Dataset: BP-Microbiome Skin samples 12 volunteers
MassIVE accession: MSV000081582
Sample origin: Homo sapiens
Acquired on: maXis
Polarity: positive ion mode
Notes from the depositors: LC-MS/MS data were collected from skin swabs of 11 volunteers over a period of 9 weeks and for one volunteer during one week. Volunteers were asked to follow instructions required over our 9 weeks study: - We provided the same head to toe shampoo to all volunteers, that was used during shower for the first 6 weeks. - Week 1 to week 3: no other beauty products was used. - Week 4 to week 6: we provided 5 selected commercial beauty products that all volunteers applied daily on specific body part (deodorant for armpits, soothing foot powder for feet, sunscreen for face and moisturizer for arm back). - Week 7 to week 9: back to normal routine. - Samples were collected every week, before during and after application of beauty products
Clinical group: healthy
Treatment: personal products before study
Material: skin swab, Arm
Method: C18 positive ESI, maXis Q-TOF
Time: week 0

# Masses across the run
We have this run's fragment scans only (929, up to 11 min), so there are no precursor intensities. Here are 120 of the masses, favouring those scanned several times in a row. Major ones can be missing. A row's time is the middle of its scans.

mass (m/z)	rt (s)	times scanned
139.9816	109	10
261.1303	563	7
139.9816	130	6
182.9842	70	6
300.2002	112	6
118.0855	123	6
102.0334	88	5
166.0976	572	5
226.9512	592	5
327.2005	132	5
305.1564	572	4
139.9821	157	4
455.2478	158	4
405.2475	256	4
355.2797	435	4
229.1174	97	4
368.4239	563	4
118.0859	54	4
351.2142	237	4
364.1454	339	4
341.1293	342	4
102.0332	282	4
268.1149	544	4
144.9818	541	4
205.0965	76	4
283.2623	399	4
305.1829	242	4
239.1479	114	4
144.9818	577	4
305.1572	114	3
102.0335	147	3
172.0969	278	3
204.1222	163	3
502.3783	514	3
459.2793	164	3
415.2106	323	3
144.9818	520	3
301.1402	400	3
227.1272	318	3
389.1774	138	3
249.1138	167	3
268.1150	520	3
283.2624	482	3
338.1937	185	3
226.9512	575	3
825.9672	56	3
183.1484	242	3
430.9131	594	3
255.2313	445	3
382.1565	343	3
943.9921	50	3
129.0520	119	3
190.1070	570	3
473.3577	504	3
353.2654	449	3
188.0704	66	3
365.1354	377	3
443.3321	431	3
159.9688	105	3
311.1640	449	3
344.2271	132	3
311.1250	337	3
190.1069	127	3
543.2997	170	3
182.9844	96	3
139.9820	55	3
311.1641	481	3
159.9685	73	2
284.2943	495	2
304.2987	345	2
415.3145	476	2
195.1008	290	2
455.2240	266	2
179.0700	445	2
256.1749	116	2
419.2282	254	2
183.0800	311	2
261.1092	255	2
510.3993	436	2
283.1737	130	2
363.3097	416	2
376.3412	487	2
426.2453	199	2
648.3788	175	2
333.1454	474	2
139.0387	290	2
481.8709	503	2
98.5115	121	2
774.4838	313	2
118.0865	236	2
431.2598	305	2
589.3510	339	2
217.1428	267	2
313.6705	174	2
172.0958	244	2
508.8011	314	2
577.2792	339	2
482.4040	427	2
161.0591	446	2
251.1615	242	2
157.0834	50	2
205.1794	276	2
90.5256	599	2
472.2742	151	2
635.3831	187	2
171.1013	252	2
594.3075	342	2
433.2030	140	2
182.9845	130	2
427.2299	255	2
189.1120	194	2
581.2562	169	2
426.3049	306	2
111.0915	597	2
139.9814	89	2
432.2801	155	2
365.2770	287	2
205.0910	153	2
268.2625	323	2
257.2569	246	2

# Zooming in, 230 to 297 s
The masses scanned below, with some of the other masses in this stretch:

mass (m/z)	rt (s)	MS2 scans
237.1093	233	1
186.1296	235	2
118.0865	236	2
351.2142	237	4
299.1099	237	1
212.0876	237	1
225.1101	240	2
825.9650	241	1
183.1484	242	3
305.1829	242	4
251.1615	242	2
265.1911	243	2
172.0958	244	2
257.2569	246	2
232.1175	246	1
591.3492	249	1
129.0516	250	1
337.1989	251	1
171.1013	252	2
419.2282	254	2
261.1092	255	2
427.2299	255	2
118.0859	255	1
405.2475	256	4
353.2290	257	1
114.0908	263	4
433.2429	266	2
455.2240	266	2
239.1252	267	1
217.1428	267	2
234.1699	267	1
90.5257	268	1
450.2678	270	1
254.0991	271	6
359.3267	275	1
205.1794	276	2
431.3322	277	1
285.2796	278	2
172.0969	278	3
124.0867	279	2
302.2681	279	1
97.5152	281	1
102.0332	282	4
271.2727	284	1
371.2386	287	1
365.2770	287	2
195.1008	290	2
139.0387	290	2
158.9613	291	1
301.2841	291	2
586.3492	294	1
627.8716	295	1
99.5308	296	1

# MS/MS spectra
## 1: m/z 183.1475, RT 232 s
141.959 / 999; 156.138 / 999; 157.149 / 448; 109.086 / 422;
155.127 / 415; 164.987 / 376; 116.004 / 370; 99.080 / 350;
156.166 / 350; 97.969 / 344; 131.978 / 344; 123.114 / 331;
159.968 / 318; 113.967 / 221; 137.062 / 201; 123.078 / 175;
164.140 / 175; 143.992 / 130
Best ion formula, uncertain: C10H19N2O+. This scan alone may not settle the call. Much of the strong signal is not assigned to this ion.

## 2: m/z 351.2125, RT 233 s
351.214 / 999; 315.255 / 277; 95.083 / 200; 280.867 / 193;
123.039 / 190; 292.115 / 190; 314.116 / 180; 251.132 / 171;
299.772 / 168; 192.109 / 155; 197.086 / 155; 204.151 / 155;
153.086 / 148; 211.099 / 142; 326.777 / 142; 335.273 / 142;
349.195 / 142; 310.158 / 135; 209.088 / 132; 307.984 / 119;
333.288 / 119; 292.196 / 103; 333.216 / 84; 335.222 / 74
Best ion formula, uncertain: C18H32NaO5+. Another ion of the same compound would help confirm this. Much of the strong signal is not assigned to this ion.

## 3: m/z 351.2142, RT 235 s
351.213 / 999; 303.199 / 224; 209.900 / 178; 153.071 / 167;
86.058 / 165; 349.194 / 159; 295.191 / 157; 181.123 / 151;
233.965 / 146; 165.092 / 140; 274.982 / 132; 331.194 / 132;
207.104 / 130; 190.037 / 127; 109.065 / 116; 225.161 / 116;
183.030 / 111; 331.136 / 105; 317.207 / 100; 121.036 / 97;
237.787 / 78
Best ion formula, uncertain: C20H31O5+. This scan alone may not settle the call.

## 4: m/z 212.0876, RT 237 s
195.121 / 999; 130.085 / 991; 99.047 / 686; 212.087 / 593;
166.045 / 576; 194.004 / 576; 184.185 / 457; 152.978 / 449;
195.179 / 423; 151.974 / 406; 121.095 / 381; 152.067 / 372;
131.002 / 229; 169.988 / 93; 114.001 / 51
Precursor loses C2H6O to 166.045, C2H4O2 to 152.067. No formula scored well. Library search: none.

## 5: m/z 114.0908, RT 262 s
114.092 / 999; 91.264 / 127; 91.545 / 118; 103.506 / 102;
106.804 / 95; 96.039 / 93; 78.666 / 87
Best ion formula, uncertain: C6H12NO+. This scan alone may not settle the call.

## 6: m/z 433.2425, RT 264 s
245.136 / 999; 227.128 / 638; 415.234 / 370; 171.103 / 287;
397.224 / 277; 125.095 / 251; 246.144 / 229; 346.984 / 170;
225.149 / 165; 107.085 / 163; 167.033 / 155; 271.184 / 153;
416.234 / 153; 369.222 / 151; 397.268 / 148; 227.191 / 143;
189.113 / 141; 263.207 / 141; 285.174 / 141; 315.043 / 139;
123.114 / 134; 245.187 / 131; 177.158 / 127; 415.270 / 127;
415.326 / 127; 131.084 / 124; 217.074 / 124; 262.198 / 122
Best ion formula, uncertain: C21H37O9+.
Fragment ions: 415.234 C21H35O8+ loss of H2O; 397.224 C21H33O7+ loss of 2 H2O; 245.136 C12H21O5+; 227.128 C12H19O4+; 225.149 C13H21O3+; 189.113 C9H17O4+; 167.033 C8H7O4+; 131.084 C10H11+; 125.095 C8H13O+; 107.085 C8H11+

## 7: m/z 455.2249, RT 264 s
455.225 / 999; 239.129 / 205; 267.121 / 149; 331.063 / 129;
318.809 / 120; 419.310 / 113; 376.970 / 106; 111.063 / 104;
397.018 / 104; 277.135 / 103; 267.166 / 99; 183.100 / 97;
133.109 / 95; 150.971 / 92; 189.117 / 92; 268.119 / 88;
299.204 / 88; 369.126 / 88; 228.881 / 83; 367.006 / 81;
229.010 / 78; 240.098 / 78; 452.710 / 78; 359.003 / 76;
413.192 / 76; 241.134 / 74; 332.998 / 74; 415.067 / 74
Best ion formula, uncertain: C21H36NaO9+. Another ion of the same compound would help confirm this.

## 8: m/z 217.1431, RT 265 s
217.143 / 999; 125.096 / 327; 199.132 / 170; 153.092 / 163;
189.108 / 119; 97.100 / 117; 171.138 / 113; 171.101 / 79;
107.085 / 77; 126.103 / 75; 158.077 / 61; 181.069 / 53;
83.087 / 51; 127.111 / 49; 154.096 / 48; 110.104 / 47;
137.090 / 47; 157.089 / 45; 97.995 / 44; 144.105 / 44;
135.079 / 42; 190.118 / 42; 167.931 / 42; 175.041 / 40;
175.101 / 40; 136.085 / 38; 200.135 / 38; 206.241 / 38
C11H21O4+; most likely C11H20O4 as [M+H]+. No structure assigned.
Fragment ions: 217.143 C11H21O4+ precursor; 199.132 C11H19O3+ loss of H2O; 171.138 C10H19O2+ loss of CH2O2; 171.101 C9H15O3+ loss of C2H6O; 153.092 C9H13O2+; 135.079 C9H11O+; 127.111 C8H15O+ loss of C3H6O3; 125.096 C8H13O+ loss of C3H8O3; 107.085 C8H11+; 97.100 C7H13+
Chance of each structure for C11H20O4 [M+H]+: azelaic acid monoethyl ester, CCOC(=O)CCCCCCCC(=O)O: 38%; none of these: 62%

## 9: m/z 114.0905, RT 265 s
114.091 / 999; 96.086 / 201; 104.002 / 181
Best ion formula, uncertain: C6H12NO+. This scan alone may not settle the call.

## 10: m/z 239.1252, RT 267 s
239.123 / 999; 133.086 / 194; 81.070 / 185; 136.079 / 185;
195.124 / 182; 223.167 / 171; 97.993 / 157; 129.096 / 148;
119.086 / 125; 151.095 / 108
Appears at about the same time as scan 8, and the two masses fit one molecule, C11H20O4, as [M+H]+ there and [M+Na]+ here. The ion is then C11H20NaO4+.

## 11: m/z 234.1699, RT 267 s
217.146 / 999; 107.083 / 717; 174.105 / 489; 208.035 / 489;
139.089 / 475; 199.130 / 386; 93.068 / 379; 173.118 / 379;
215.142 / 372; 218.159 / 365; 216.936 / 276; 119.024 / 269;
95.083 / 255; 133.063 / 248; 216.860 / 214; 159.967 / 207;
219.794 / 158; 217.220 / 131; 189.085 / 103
Comes out with scan 8, and together they fit one molecule, C11H20O4, as [M+H]+ there and [M+NH4]+ here. The ion is then C11H24NO4+.

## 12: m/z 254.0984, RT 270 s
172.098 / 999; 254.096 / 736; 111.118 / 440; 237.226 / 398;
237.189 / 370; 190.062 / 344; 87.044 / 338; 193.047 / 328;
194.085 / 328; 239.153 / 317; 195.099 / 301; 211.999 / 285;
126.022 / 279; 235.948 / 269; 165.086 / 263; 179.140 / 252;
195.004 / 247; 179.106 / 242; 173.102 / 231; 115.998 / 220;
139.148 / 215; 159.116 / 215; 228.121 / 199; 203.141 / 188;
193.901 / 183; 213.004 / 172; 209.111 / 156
Small ions: 111.118 C8H15+, 87.044 C4H7O2+. No formula scored well. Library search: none.

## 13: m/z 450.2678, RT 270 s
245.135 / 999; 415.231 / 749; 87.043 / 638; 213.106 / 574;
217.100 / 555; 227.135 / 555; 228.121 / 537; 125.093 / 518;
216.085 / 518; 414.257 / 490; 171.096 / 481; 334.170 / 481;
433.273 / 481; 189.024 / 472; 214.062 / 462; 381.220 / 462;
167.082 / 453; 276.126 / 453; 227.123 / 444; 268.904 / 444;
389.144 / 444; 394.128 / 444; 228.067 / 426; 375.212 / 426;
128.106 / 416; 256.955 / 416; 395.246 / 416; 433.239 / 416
Ion formula C21H40NO9+; adduct and structure open. This scan alone may not settle the call. Much of the strong signal is not assigned to this ion.

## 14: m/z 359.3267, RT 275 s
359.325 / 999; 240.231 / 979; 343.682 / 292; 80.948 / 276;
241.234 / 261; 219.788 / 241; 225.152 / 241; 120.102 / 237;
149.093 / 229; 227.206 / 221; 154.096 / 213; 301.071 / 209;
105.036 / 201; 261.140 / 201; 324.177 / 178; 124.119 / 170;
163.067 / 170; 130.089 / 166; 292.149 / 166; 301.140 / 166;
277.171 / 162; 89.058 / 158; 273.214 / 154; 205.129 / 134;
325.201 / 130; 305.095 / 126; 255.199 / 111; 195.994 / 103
Ion formula C20H43N2O3+; adduct and structure open. This scan alone may not settle the call. Much of the strong signal is not assigned to this ion.

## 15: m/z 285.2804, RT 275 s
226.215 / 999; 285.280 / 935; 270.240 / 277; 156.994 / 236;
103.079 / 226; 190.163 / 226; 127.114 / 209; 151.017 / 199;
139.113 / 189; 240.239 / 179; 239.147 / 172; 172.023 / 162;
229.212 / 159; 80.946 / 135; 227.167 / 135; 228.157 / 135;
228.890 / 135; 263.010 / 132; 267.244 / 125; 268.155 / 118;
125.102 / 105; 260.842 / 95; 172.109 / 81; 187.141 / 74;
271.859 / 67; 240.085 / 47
Best ion formula, uncertain: C18H37O2+. This scan alone may not settle the call. Much of the strong signal is not assigned to this ion.

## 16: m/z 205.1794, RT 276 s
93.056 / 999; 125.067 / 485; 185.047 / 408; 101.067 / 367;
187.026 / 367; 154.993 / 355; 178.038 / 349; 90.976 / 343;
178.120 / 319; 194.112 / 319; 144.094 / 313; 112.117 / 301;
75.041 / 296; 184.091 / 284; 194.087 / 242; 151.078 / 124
Best ion formula, uncertain: C11H25O3+. Much of the strong signal is not assigned to this ion.

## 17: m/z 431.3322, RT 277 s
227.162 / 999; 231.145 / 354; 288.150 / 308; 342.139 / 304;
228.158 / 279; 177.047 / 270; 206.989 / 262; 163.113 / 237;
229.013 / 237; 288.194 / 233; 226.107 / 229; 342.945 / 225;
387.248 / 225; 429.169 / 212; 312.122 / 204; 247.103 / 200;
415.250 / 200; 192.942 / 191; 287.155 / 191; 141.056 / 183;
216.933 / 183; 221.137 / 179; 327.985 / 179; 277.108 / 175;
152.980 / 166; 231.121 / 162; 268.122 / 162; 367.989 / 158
Best ion formula, uncertain: C22H48NaO6+. Another ion of the same compound would help confirm this. Much of the strong signal is not assigned to this ion.

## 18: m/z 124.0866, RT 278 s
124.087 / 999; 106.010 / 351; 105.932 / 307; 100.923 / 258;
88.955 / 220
Best ion formula, uncertain: C6H10N3+.

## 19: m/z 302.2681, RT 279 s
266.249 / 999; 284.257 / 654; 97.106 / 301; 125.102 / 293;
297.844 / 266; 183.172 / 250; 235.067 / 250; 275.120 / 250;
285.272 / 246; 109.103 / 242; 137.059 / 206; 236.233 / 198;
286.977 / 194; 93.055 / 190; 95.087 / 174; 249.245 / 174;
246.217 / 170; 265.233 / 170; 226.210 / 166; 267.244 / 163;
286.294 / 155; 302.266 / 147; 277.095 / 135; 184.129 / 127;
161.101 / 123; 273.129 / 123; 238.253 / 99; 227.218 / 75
Best ion formula, uncertain: C17H36NO3+.

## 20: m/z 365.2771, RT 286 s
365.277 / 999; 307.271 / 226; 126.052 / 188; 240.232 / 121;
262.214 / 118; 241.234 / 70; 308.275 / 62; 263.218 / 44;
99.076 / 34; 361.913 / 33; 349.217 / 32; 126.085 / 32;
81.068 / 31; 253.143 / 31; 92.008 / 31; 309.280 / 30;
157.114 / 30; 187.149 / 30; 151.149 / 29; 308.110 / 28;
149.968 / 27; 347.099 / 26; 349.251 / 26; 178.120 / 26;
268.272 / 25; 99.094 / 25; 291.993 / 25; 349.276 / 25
[M+Na]+ of C19H38N2O3: Lauramidopropyl betaine, CCCCCCCCCCCC(=O)NCCC[N+](C)(C)CC(=O)[O-], or an isomer much like it.
Fragment ions: 365.277 C19H38N2NaO3+ precursor; 262.214 C15H29NNaO+; 240.232 C15H30NO+; 187.149 C14H19+; 178.120 C9H17NNaO+; 151.149 C11H19+; 126.052 C4H9NNaO2+

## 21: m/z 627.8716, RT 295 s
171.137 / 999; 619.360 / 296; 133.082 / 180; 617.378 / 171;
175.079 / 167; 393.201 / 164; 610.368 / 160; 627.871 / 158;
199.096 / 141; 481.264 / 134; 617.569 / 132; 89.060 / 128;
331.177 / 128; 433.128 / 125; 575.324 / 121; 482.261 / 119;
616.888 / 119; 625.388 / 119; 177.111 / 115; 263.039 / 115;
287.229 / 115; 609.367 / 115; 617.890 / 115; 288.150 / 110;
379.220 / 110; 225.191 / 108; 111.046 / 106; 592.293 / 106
Small ions: 89.060 C4H9O2+. No formula scored well. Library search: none.

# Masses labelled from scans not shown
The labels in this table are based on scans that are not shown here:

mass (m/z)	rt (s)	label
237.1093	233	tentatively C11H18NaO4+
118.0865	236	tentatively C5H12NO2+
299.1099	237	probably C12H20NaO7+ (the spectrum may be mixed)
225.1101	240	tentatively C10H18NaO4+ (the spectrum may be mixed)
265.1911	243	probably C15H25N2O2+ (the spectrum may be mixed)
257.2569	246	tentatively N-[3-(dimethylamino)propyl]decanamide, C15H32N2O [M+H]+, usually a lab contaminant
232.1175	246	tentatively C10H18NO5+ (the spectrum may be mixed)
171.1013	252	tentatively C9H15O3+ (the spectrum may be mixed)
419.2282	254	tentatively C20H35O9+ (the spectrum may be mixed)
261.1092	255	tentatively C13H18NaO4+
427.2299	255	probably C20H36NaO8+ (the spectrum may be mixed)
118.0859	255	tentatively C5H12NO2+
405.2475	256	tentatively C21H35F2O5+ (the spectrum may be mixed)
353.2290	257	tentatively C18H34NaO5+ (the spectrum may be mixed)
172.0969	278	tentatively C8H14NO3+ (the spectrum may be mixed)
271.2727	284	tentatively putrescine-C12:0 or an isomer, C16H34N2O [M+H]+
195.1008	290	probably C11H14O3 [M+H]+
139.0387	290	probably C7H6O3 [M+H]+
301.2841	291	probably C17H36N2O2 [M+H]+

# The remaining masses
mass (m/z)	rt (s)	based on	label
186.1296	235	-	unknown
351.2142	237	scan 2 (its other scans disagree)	tentatively C18H32NaO5+ (the spectrum may be mixed)
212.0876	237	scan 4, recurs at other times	unknown (perhaps background, or a peak's tail)
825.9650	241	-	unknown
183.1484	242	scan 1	tentatively C10H19N2O+ (the spectrum may be mixed)
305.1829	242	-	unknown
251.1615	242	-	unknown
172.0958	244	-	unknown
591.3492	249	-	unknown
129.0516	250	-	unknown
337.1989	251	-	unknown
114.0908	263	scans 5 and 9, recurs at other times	tentatively C6H12NO+ (perhaps background, or a peak's tail)
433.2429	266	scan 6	tentatively C21H37O9+
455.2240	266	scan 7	tentatively C21H36NaO9+
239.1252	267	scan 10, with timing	probably [M+Na]+ of the molecule that gives 217.1428 (C11H20O4)
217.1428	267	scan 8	probably C11H20O4 [M+H]+
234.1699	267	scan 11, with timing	probably [M+NH4]+ of the molecule that gives 217.1428 (C11H20O4)
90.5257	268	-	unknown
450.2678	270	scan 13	probably C21H40NO9+ (the spectrum may be mixed)
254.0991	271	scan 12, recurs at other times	unknown (perhaps background, or a peak's tail)
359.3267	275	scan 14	probably C20H43N2O3+ (the spectrum may be mixed)
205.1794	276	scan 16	tentatively C11H25O3+ (the spectrum may be mixed)
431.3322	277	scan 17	tentatively C22H48NaO6+ (the spectrum may be mixed)
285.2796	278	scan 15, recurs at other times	tentatively C18H37O2+ (the spectrum may be mixed) (perhaps background, or a peak's tail)
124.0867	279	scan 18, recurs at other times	tentatively C6H10N3+ (perhaps background, or a peak's tail)
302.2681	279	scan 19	tentatively C17H36NO3+
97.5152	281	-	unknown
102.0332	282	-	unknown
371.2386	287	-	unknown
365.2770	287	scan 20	Lauramidopropyl betaine or an isomer, C19H38N2O3 [M+Na]+, usually a lab contaminant
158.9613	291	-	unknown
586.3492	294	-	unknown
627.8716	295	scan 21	unknown
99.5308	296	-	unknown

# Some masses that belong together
- At 267 s, 3 masses probably come from one molecule, C11H20O4: 217.1428 [M+H]+, 239.1252 [M+Na]+ and 234.1699 [M+NH4]+.